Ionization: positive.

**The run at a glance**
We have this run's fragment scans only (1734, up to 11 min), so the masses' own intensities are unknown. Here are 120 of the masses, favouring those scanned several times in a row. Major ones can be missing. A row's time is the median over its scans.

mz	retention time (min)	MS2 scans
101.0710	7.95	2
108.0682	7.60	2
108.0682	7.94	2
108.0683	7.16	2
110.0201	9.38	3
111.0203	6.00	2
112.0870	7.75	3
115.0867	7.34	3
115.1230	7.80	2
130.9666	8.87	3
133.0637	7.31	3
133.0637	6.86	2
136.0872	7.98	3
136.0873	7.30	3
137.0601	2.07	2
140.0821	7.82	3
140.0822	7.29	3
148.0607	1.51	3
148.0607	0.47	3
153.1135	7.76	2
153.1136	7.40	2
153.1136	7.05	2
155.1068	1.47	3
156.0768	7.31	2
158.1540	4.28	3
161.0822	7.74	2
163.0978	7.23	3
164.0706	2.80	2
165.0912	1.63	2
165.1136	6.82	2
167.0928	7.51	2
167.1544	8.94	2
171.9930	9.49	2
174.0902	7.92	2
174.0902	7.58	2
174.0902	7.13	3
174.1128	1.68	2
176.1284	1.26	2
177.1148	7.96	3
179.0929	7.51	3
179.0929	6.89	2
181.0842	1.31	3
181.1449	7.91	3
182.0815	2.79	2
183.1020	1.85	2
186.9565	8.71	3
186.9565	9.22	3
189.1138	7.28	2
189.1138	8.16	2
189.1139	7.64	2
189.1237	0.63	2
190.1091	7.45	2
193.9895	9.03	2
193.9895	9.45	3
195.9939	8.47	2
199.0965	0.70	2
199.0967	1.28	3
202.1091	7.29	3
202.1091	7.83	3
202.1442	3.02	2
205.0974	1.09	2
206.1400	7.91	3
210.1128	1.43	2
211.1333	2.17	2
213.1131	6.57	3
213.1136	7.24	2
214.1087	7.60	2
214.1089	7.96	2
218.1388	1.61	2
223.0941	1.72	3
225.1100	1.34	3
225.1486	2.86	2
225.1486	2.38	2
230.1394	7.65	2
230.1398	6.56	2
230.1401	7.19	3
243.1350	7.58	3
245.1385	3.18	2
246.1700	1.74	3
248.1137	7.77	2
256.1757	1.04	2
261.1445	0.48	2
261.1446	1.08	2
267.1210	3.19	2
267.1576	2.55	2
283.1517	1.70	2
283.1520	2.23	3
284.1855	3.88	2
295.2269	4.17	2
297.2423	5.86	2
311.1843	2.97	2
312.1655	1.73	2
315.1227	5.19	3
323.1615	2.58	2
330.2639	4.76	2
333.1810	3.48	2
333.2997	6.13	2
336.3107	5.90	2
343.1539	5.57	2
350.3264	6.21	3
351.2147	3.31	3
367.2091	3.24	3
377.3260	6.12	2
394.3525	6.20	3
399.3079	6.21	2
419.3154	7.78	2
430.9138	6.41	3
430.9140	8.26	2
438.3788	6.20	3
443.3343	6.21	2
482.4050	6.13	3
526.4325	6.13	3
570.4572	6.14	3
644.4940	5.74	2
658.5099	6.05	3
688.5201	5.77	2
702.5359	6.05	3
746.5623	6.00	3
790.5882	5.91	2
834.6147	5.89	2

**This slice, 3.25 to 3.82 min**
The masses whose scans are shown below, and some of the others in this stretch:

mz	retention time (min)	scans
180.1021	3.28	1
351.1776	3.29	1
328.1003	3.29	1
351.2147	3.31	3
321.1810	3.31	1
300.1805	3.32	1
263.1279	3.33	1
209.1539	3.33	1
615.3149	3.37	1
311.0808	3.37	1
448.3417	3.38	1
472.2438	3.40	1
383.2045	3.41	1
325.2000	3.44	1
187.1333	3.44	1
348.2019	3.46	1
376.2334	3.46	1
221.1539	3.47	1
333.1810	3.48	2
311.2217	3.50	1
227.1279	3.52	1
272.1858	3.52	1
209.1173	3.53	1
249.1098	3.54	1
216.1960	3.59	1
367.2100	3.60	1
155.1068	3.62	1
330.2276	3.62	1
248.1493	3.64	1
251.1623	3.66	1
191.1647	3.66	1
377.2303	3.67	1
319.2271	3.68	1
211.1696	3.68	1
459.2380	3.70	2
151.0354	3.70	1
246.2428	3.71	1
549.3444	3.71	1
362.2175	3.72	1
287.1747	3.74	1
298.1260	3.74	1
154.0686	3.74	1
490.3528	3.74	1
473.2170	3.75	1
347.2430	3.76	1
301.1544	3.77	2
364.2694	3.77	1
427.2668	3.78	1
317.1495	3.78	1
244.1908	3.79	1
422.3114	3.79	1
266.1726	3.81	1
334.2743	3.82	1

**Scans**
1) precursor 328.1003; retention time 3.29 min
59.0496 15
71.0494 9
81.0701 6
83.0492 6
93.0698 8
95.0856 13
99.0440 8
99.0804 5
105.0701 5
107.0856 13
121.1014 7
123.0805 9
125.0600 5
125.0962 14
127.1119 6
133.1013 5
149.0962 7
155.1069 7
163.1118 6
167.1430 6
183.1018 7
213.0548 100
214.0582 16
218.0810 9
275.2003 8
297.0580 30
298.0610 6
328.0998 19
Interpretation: Neutral losses: CH5N to 297.0580. Candidate ion formulas, none certain: C18H18NO3S+, score 0.83. The first would be C18H17NO3S as [M+H]+. Assuming C18H18NO3S+: fragment formulas: 297.0580 C17H13O3S+, 218.0810 C12H12NO3+, 213.0548 C13H9O3+, 149.0962 C10H13O+, 133.1013 C10H13+, 125.0962 C8H13O+, 125.0600 C7H9O2+, 123.0805 C8H11O+, 121.1014 C9H13+, 107.0856 C8H11+, 105.0701 C8H9+, 99.0804 C6H11O+, 99.0440 C5H7O2+, 95.0856 C7H11+, 93.0698 C7H9+, 83.0492 C5H7O+, 81.0701 C6H9+, 71.0494 C4H7O+, 59.0496 C3H7O+. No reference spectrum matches.

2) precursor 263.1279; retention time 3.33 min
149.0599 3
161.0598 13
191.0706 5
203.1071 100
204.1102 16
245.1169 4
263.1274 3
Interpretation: Ion formula C15H19O4+; adduct and structure open.
Peak assignments:
  m/z 161.0598 C10H9O2+
  m/z 191.0706 C11H11O3+ loss of C4H8O
  m/z 203.1071 C13H15O2+ loss of C2H4O2
  m/z 263.1274 C15H19O4+ (precursor)

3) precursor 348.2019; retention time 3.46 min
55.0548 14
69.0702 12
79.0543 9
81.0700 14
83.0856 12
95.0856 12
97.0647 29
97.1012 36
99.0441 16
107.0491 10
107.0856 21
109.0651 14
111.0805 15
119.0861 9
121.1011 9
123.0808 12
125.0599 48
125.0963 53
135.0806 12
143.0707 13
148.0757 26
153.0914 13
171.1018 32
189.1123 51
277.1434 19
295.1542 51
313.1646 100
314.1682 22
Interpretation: Ion formula C16H30NO7+; adduct and structure open.
Peak assignments:
  m/z 55.0548 C4H7+
  m/z 69.0702 C5H9+
  m/z 79.0543 C6H7+
  m/z 81.0700 C6H9+
  m/z 83.0856 C6H11+
  m/z 95.0856 C7H11+
  m/z 97.0647 C6H9O+
  m/z 97.1012 C7H13+
  m/z 99.0441 C5H7O2+
  m/z 107.0491 C7H7O+
  m/z 107.0856 C8H11+
  m/z 109.0651 C7H9O+
  m/z 111.0805 C7H11O+
  m/z 119.0861 C9H11+
  m/z 121.1011 C9H13+
  m/z 123.0808 C8H11O+
  m/z 125.0599 C7H9O2+
  m/z 125.0963 C8H13O+
  m/z 135.0806 C9H11O+
  m/z 143.0707 C7H11O3+
  m/z 153.0914 C9H13O2+
  m/z 171.1018 C9H15O3+
  m/z 189.1123 C9H17O4+
  m/z 277.1434 C16H21O4+
  m/z 295.1542 C16H23O5+ loss of 2 H2O + NH3
  m/z 313.1646 C16H25O6+ loss of H2O + NH3

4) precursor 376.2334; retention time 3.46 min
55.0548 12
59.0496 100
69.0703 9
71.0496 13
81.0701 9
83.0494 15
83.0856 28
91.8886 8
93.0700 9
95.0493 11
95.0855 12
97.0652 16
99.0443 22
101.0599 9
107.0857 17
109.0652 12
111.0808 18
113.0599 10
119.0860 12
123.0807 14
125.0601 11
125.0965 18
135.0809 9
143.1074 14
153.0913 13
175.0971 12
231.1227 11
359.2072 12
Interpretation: Ion formula C18H34NO7+; adduct and structure open.
Peak assignments:
  m/z 55.0548 C4H7+
  m/z 59.0496 C3H7O+
  m/z 69.0703 C5H9+
  m/z 71.0496 C4H7O+
  m/z 81.0701 C6H9+
  m/z 83.0494 C5H7O+
  m/z 83.0856 C6H11+
  m/z 93.0700 C7H9+
  m/z 95.0493 C6H7O+
  m/z 95.0855 C7H11+
  m/z 97.0652 C6H9O+
  m/z 99.0443 C5H7O2+
  m/z 101.0599 C5H9O2+
  m/z 107.0857 C8H11+
  m/z 109.0652 C7H9O+
  m/z 111.0808 C7H11O+
  m/z 113.0599 C6H9O2+
  m/z 119.0860 C9H11+
  m/z 123.0807 C8H11O+
  m/z 125.0601 C7H9O2+
  m/z 125.0965 C8H13O+
  m/z 135.0809 C9H11O+
  m/z 143.1074 C8H15O2+
  m/z 153.0913 C9H13O2+
  m/z 175.0971 C8H15O4+
  m/z 231.1227 C11H19O5+
  m/z 359.2072 C18H31O7+ loss of NH3

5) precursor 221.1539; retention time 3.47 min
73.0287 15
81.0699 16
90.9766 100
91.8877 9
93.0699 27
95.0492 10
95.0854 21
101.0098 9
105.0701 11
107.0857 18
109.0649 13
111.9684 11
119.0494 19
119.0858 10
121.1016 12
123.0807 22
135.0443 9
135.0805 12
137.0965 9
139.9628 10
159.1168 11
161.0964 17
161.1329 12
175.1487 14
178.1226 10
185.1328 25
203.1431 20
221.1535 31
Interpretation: Ion formula C14H21O2+; adduct and structure open.
Peak assignments:
  m/z 73.0287 C3H5O2+
  m/z 81.0699 C6H9+
  m/z 93.0699 C7H9+
  m/z 95.0492 C6H7O+
  m/z 95.0854 C7H11+
  m/z 105.0701 C8H9+
  m/z 107.0857 C8H11+
  m/z 109.0649 C7H9O+
  m/z 119.0494 C8H7O+
  m/z 119.0858 C9H11+
  m/z 121.1016 C9H13+
  m/z 123.0807 C8H11O+ loss of C6H10O
  m/z 135.0443 C8H7O2+ loss of C6H14
  m/z 135.0805 C9H11O+ loss of C5H10O
  m/z 137.0965 C9H13O+ loss of C5H8O
  m/z 159.1168 C12H15+ loss of C2H6O2
  m/z 161.0964 C11H13O+ loss of C3H8O
  m/z 161.1329 C12H17+ loss of C2H4O2
  m/z 175.1487 C13H19+ loss of CH2O2
  m/z 185.1328 C14H17+ loss of 2 H2O
  m/z 203.1431 C14H19O+ loss of H2O
  m/z 221.1535 C14H21O2+ (precursor)

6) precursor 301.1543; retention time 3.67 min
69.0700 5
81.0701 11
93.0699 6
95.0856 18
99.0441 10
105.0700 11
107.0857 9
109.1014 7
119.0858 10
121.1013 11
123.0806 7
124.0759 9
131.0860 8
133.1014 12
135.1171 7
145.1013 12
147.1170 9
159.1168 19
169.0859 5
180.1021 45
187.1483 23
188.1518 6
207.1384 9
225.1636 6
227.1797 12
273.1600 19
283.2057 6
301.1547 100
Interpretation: Neutral losses: CO to 273.1600. Candidate ion formulas, none certain: C17H21N2O3+, score 0.51. The first would be C17H20N2O3 as [M+H]+. Assuming C17H21N2O3+: assigned ions: 273.1600 C16H21N2O2+, 207.1384 C13H19O2+, 187.1483 C14H19+, 180.1021 C10H14NO2+, 169.0859 C9H13O3+, 159.1168 C12H15+, 147.1170 C11H15+, 145.1013 C11H13+, 135.1171 C10H15+, 133.1014 C10H13+, 131.0860 C10H11+, 124.0759 C7H10NO+, 123.0806 C8H11O+, 121.1013 C9H13+, 119.0858 C9H11+, 109.1014 C8H13+, 107.0857 C8H11+, 105.0700 C8H9+, 99.0441 C5H7O2+, 95.0856 C7H11+, 93.0699 C7H9+, 81.0701 C6H9+, 69.0700 C5H9+. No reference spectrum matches.

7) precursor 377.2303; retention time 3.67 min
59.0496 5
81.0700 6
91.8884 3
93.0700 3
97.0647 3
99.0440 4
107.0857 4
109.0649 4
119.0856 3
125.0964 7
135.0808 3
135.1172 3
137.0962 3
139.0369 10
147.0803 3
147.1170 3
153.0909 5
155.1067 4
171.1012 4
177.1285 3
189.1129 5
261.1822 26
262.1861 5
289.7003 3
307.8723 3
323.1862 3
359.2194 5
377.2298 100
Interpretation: Ion C20H34NaO5+, likely [M+Na]+ of C20H34O5; structure open.
Peak assignments:
  m/z 59.0496 C3H7O+
  m/z 81.0700 C6H9+
  m/z 93.0700 C7H9+
  m/z 97.0647 C6H9O+
  m/z 99.0440 C5H7O2+
  m/z 107.0857 C8H11+
  m/z 109.0649 C7H9O+
  m/z 119.0856 C9H11+
  m/z 125.0964 C8H13O+
  m/z 135.0808 C9H11O+
  m/z 135.1172 C10H15+
  m/z 137.0962 C9H13O+
  m/z 139.0369 C5H8NaO3+
  m/z 147.0803 C10H11O+
  m/z 147.1170 C11H15+
  m/z 153.0909 C9H13O2+
  m/z 155.1067 C9H15O2+
  m/z 171.1012 C9H15O3+
  m/z 177.1285 C12H17O+
  m/z 189.1129 C9H17O4+
  m/z 261.1822 C15H26NaO2+
  m/z 359.2194 C20H32NaO4+ loss of H2O
  m/z 377.2298 C20H34NaO5+ (precursor)

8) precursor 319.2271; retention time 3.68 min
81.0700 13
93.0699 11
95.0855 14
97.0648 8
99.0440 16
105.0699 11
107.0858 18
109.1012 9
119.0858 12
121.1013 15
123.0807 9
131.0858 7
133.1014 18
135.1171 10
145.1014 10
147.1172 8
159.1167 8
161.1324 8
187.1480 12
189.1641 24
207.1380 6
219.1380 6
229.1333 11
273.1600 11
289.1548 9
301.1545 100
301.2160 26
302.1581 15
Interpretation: Ion formula C20H31O3+; adduct and structure open.
Peak assignments:
  m/z 81.0700 C6H9+
  m/z 93.0699 C7H9+
  m/z 95.0855 C7H11+
  m/z 97.0648 C6H9O+
  m/z 99.0440 C5H7O2+
  m/z 105.0699 C8H9+
  m/z 107.0858 C8H11+
  m/z 109.1012 C8H13+
  m/z 119.0858 C9H11+
  m/z 121.1013 C9H13+
  m/z 123.0807 C8H11O+
  m/z 131.0858 C10H11+
  m/z 133.1014 C10H13+
  m/z 135.1171 C10H15+
  m/z 145.1014 C11H13+
  m/z 147.1172 C11H15+
  m/z 159.1167 C12H15+
  m/z 161.1324 C12H17+
  m/z 187.1480 C14H19+
  m/z 189.1641 C14H21+
  m/z 207.1380 C13H19O2+
  m/z 219.1380 C14H19O2+
  m/z 301.2160 C20H29O2+ loss of H2O

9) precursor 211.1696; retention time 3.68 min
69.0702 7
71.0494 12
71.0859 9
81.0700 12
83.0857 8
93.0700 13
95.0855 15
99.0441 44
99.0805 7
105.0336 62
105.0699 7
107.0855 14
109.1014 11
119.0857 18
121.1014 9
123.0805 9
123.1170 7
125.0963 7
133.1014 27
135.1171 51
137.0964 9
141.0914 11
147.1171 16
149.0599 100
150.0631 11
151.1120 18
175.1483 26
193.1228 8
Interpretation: Ion C13H23O2+, likely [M+H]+ of C13H22O2; structure open.
Peak assignments:
  m/z 69.0702 C5H9+
  m/z 71.0494 C4H7O+
  m/z 71.0859 C5H11+
  m/z 81.0700 C6H9+
  m/z 83.0857 C6H11+
  m/z 93.0700 C7H9+
  m/z 95.0855 C7H11+
  m/z 99.0441 C5H7O2+
  m/z 99.0805 C6H11O+
  m/z 105.0699 C8H9+
  m/z 107.0855 C8H11+
  m/z 109.1014 C8H13+
  m/z 121.1014 C9H13+ loss of C4H10O2
  m/z 123.0805 C8H11O+ loss of C5H12O
  m/z 123.1170 C9H15+ loss of C4H8O2
  m/z 125.0963 C8H13O+ loss of C5H10O
  m/z 133.1014 C10H13+
  m/z 135.1171 C10H15+ loss of C3H8O2
  m/z 137.0964 C9H13O+ loss of C4H10O
  m/z 141.0914 C8H13O2+ loss of C5H10
  m/z 147.1171 C11H15+
  m/z 151.1120 C10H15O+ loss of C3H8O
  m/z 175.1483 C13H19+ loss of 2 H2O

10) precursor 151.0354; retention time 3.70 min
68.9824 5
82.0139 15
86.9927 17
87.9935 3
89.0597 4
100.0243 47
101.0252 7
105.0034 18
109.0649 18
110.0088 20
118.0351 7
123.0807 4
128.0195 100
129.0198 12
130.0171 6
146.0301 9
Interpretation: Likely magnesium adduct ion: MgC5H7N2O2+.

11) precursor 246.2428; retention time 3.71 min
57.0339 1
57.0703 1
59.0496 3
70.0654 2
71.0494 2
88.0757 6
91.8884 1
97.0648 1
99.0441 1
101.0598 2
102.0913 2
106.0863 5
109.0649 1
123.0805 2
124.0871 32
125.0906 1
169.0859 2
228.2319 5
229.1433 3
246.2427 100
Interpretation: Ion formula C14H32NO2+; adduct and structure open.

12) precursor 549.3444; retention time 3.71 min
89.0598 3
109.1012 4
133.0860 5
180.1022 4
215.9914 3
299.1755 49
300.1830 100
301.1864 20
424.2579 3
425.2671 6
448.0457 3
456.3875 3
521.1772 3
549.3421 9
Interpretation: Ion C32H45N4O4+, likely [M+H]+ of C32H44N4O4; structure open. Class: Tetrapyrroles and derivatives. A better scan would help confirm this.
Peak assignments:
  m/z 299.1755 C18H23N2O2+
  m/z 300.1830 C18H24N2O2+•
  m/z 549.3421 C32H45N4O4+ (precursor)

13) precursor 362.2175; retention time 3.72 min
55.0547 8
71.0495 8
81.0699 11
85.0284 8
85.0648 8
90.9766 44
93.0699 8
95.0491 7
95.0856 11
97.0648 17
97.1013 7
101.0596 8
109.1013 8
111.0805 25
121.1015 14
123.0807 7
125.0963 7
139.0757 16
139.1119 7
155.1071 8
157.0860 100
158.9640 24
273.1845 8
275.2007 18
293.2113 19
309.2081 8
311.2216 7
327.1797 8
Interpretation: Ion formula probably C17H32NO7+.
Peak assignments:
  m/z 55.0547 C4H7+
  m/z 71.0495 C4H7O+
  m/z 81.0699 C6H9+
  m/z 85.0284 C4H5O2+
  m/z 85.0648 C5H9O+
  m/z 93.0699 C7H9+
  m/z 95.0491 C6H7O+
  m/z 95.0856 C7H11+
  m/z 97.0648 C6H9O+
  m/z 97.1013 C7H13+
  m/z 101.0596 C5H9O2+
  m/z 109.1013 C8H13+
  m/z 111.0805 C7H11O+
  m/z 121.1015 C9H13+
  m/z 123.0807 C8H11O+
  m/z 125.0963 C8H13O+
  m/z 139.0757 C8H11O2+
  m/z 139.1119 C9H15O+
  m/z 155.1071 C9H15O2+
  m/z 157.0860 C8H13O3+
  m/z 327.1797 C17H27O6+ loss of H2O + NH3
Possible structures for C17H28O7 [M+NH4]+ (probability):
  Monic acid A, CC(=CC(=O)O)CC1OCC(CC2OC2C(C)C(C)O)C(O)C1O: 0.32
  Ficiolide I, COC(=O)C=CC(O)CCC(C)OC(=O)C=CC(O)CCC(C)O: 0.08
  C=C(C)C(OC(C)OC(C)OC(=O)OC(C)(C)C)C1(C(=C)C)OO1: 0.05
  none of these: 0.55

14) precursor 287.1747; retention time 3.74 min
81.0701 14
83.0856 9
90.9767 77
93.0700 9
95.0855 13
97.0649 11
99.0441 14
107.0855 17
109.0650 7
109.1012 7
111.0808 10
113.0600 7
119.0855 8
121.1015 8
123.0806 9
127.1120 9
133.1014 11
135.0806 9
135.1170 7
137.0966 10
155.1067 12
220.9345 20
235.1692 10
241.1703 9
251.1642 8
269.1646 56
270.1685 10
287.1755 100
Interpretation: Neutral losses: H2O to 269.1646, CH2O2 to 241.1703. Low-mass fragments fit 155.1067 C9H15O2+, 137.0966 C9H13O+, 135.1170 C10H15+, 135.0806 C9H11O+, 133.1014 C10H13+, 127.1120 C8H15O+, 123.0806 C8H11O+, 121.1015 C9H13+, 119.0855 C9H11+, 113.0600 C6H9O2+, 111.0808 C7H11O+, 109.1012 C8H13+, 109.0650 C7H9O+, 107.0855 C8H11+, 99.0441 C5H7O2+, 97.0649 C6H9O+, 95.0855 C7H11+, 93.0700 C7H9+, 83.0856 C6H11+, 81.0701 C6H9+. No formula scored well. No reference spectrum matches.

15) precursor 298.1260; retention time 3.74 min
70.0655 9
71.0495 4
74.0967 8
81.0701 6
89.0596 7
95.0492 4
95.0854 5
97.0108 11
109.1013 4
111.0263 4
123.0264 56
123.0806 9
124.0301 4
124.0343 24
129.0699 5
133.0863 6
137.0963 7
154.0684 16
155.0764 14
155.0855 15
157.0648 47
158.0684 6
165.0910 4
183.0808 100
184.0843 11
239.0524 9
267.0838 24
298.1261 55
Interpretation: Level 3: C18H19NOS | [M+H]+ | Duloxetine or isomer | c1(OC(CCNC)c2cccs2)cccc2ccccc12. Compound class: Benzenoids > Naphthalenes.
Peak assignments:
  m/z 97.0108 C5H5S+
  m/z 123.0264 C7H7S+
  m/z 124.0343 C7H8S+•
  m/z 129.0699 C10H9+
  m/z 154.0684 C8H12NS+
  m/z 155.0855 C12H11+
  m/z 157.0648 C11H9O+
  m/z 183.0808 C13H11O+
  m/z 239.0524 C15H11OS+ loss of C3H9N
  m/z 267.0838 C17H15OS+ loss of CH5N
  m/z 298.1261 C18H20NOS+ (precursor)

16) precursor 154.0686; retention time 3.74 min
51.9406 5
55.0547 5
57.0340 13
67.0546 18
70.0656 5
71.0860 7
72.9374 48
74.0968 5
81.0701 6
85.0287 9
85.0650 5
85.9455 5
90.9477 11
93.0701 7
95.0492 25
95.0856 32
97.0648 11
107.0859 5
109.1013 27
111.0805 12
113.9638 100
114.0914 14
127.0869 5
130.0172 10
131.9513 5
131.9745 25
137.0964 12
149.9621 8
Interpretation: Low-mass fragments fit 107.0859 C8H11+, 95.0856 C7H11+, 93.0701 C7H9+, 81.0701 C6H9+, 70.0656 C4H8N+, 67.0546 C5H7+, 55.0547 C4H7+. No formula scored well. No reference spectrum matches.

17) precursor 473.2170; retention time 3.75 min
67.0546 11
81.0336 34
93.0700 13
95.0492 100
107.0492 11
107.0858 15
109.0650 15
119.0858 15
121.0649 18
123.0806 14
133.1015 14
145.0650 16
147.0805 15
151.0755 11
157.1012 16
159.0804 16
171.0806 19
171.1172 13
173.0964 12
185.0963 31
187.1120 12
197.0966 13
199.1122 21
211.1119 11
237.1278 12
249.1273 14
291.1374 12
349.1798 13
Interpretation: Ion C26H33O8+, likely [M+H]+ of C26H32O8; structure open.
Peak assignments:
  m/z 67.0546 C5H7+
  m/z 81.0336 C5H5O+
  m/z 93.0700 C7H9+
  m/z 95.0492 C6H7O+
  m/z 107.0492 C7H7O+
  m/z 107.0858 C8H11+
  m/z 109.0650 C7H9O+
  m/z 119.0858 C9H11+
  m/z 121.0649 C8H9O+
  m/z 123.0806 C8H11O+
  m/z 133.1015 C10H13+
  m/z 145.0650 C10H9O+
  m/z 147.0805 C10H11O+
  m/z 151.0755 C9H11O2+
  m/z 157.1012 C12H13+
  m/z 159.0804 C11H11O+
  m/z 171.0806 C12H11O+
  m/z 171.1172 C13H15+
  m/z 173.0964 C12H13O+
  m/z 185.0963 C13H13O+
  m/z 187.1120 C13H15O+
  m/z 197.0966 C14H13O+
  m/z 199.1122 C14H15O+
  m/z 211.1119 C15H15O+
  m/z 237.1278 C17H17O+
  m/z 249.1273 C18H17O+
  m/z 291.1374 C20H19O2+
  m/z 349.1798 C23H25O3+
Possible structures for C26H32O8 [M+H]+ (probability):
  deoxylimonoic acid, CC1=C2CC(=O)OC(c3ccoc3)C2(C)CCC1C12COC(=O)CC1OC(C)(C)C2CC(=O)O: 0.26
  C=C1C2CCC3(C)C(c4ccoc4)OC(=O)CC13OC1CC(=O)OC(C)(C)C(C(=O)OC)C12C: 0.06
  CC1(C)OC2CC(=O)OCC23C1CC(=O)C1(C)C3CCC2(C)C(c3ccoc3)OC(=O)CC21O: 0.04
  C=C1C2CCC3(C)C(c4ccoc4)OC(=O)CC13OC1CC(=O)C(C)(C)C(C(O)C(=O)O)C12C: 0.04
  none of these: 0.60

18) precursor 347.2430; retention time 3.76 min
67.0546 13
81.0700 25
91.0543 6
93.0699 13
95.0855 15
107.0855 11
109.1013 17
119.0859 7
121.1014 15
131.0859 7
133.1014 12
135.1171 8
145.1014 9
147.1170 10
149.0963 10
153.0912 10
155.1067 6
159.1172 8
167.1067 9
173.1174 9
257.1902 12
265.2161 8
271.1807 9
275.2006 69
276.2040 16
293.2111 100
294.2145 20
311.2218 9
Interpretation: Ion C18H35O6+, likely [M+H]+ of C18H34O6; structure open. Class: Fatty Acyls.
Peak assignments:
  m/z 67.0546 C5H7+
  m/z 81.0700 C6H9+
  m/z 91.0543 C7H7+
  m/z 93.0699 C7H9+
  m/z 95.0855 C7H11+
  m/z 107.0855 C8H11+
  m/z 109.1013 C8H13+
  m/z 119.0859 C9H11+
  m/z 121.1014 C9H13+
  m/z 131.0859 C10H11+
  m/z 133.1014 C10H13+
  m/z 135.1171 C10H15+
  m/z 145.1014 C11H13+
  m/z 147.1170 C11H15+
  m/z 149.0963 C10H13O+
  m/z 153.0912 C9H13O2+
  m/z 155.1067 C9H15O2+
  m/z 159.1172 C12H15+
  m/z 167.1067 C10H15O2+
  m/z 173.1174 C9H17O3+
  m/z 257.1902 C18H25O+
  m/z 265.2161 C17H29O2+
  m/z 275.2006 C18H27O2+
  m/z 293.2111 C18H29O3+ loss of 3 H2O
  m/z 311.2218 C18H31O4+ loss of 2 H2O

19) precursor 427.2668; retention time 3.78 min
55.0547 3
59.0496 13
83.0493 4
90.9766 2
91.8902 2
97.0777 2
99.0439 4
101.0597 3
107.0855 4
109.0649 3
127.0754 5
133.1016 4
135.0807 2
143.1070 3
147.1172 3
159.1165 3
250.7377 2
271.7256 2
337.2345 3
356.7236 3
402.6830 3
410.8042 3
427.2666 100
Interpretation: Probably MG 18:1;O3, C21H40O7, as [M+Na]+. Another ion of the same compound would help confirm this.
Peak assignments:
  m/z 55.0547 C4H7+
  m/z 59.0496 C3H7O+
  m/z 83.0493 C5H7O+
  m/z 99.0439 C5H7O2+
  m/z 101.0597 C5H9O2+
  m/z 107.0855 C8H11+
  m/z 109.0649 C7H9O+
  m/z 127.0754 C7H11O2+
  m/z 133.1016 C10H13+
  m/z 135.0807 C9H11O+
  m/z 143.1070 C8H15O2+
  m/z 147.1172 C11H15+
  m/z 159.1165 C12H15+
  m/z 337.2345 C18H34NaO4+ loss of C3H6O3
  m/z 427.2666 C21H40NaO7+ (precursor)

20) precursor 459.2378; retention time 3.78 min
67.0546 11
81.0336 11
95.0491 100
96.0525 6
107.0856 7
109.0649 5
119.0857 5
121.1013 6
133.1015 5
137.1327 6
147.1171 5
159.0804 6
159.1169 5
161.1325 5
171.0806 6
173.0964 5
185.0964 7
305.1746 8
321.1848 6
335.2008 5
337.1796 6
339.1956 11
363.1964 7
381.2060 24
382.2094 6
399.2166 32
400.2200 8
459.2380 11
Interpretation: Ion formula C26H35O7+; adduct and structure open.
Peak assignments:
  m/z 67.0546 C5H7+
  m/z 81.0336 C5H5O+
  m/z 95.0491 C6H7O+
  m/z 107.0856 C8H11+
  m/z 109.0649 C7H9O+
  m/z 119.0857 C9H11+
  m/z 121.1013 C9H13+
  m/z 133.1015 C10H13+
  m/z 137.1327 C10H17+
  m/z 147.1171 C11H15+
  m/z 159.0804 C11H11O+
  m/z 159.1169 C12H15+
  m/z 161.1325 C12H17+
  m/z 171.0806 C12H11O+
  m/z 173.0964 C12H13O+
  m/z 185.0964 C13H13O+
  m/z 305.1746 C18H25O4+
  m/z 321.1848 C22H25O2+
  m/z 335.2008 C23H27O2+
  m/z 337.1796 C22H25O3+
  m/z 339.1956 C22H27O3+
  m/z 363.1964 C24H27O3+
  m/z 381.2060 C24H29O4+ loss of C2H6O3
  m/z 399.2166 C24H31O5+ loss of C2H4O2
  m/z 459.2380 C26H35O7+ (precursor)

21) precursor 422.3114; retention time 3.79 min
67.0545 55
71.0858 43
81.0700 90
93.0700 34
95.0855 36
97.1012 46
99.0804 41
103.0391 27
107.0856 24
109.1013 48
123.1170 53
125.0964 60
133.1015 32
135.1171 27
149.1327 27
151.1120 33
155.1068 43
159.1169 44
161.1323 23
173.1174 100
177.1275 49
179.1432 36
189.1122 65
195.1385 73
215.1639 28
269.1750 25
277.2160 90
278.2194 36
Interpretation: Comes out with scan 19, and together they fit one molecule, C21H40O7, as [M+Na]+ there and [M+NH4]+ here. Probably MG 18:1;O3, C21H40O7, as [M+NH4]+.
Peak assignments:
  m/z 67.0545 C5H7+
  m/z 71.0858 C5H11+
  m/z 81.0700 C6H9+
  m/z 93.0700 C7H9+
  m/z 95.0855 C7H11+
  m/z 97.1012 C7H13+
  m/z 99.0804 C6H11O+
  m/z 103.0391 C4H7O3+
  m/z 107.0856 C8H11+
  m/z 109.1013 C8H13+
  m/z 123.1170 C9H15+
  m/z 125.0964 C8H13O+
  m/z 133.1015 C10H13+
  m/z 135.1171 C10H15+
  m/z 149.1327 C11H17+
  m/z 151.1120 C10H15O+
  m/z 155.1068 C9H15O2+
  m/z 159.1169 C12H15+
  m/z 161.1323 C12H17+
  m/z 173.1174 C9H17O3+
  m/z 177.1275 C12H17O+
  m/z 179.1432 C12H19O+
  m/z 189.1122 C9H17O4+
  m/z 195.1385 C12H19O2+
  m/z 215.1639 C12H23O3+
  m/z 277.2160 C18H29O2+

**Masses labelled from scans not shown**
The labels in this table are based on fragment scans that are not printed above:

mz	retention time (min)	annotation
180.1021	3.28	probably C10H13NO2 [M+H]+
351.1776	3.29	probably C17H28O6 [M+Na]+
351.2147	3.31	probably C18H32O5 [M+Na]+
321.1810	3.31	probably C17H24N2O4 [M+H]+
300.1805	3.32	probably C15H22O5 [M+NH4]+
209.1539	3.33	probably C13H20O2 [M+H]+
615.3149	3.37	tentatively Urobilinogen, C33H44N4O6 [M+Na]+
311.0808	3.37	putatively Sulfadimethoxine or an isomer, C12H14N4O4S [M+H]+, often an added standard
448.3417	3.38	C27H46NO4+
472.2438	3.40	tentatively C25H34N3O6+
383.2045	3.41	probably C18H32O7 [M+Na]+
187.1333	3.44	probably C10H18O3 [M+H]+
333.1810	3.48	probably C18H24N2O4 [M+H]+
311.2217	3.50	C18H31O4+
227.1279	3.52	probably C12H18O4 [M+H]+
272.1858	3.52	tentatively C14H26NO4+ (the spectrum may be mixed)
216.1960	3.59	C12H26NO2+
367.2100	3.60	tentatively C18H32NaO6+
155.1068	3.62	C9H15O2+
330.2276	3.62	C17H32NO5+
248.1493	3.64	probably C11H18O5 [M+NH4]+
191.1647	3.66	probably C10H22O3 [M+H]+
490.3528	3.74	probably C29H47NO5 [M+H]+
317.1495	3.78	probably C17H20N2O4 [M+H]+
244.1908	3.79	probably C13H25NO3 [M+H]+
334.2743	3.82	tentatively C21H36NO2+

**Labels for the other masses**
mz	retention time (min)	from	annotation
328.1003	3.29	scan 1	unknown
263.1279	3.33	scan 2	C15H19O4+
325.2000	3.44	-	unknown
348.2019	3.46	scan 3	C16H30NO7+
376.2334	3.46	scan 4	C18H34NO7+
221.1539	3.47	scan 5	C14H21O2+
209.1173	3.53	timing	probably [M+H-H2O]+ of the molecule that gives 227.1279 (C12H18O4)
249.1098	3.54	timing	probably [M+Na]+ of the molecule that gives 227.1279 (C12H18O4)
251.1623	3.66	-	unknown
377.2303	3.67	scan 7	probably C20H34O5 [M+Na]+
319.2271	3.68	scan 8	C20H31O3+
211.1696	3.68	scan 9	probably C13H22O2 [M+H]+
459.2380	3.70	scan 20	C26H35O7+
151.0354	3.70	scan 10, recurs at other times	probably a magnesium adduct ion (perhaps background, or a peak's tail)
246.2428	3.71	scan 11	probably C14H32NO2+
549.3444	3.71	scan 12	probably C32H44N4O4 [M+H]+
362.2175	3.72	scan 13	tentatively C17H32NO7+
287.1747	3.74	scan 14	unknown
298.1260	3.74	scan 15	tentatively Duloxetine or an isomer, C18H19NOS [M+H]+
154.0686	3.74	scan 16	unknown
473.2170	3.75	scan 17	probably C26H32O8 [M+H]+
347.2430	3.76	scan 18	probably C18H34O6 [M+H]+
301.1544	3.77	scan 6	unknown
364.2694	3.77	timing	probably [M+NH4]+ of the molecule that gives 347.2430 (C18H34O6)
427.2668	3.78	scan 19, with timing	probably [M+Na]+ of the molecule that gives 422.3114 (likely MG 18:1;O3)
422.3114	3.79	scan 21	likely MG 18:1;O3, C21H40O7 [M+NH4]+
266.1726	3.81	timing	probably [M+Na]+ of the molecule that gives 244.1908 (C13H25NO3)

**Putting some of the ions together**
- At 3.52 min, 3 masses probably come from one molecule, C12H18O4: 227.1279 [M+H]+, 249.1098 [M+Na]+ and 209.1173 [M+H-H2O]+.
- At 3.76 min, 2 masses probably come from one molecule, C18H34O6: 347.2430 [M+H]+ and 364.2694 [M+NH4]+.
- At 3.79 min, 2 masses probably come from one molecule, C13H25NO3: 244.1908 [M+H]+ and 266.1726 [M+Na]+.
- At 3.79 min, 2 masses probably come from one molecule, likely MG 18:1;O3 (C21H40O7): 422.3114 [M+NH4]+ and 427.2668 [M+Na]+.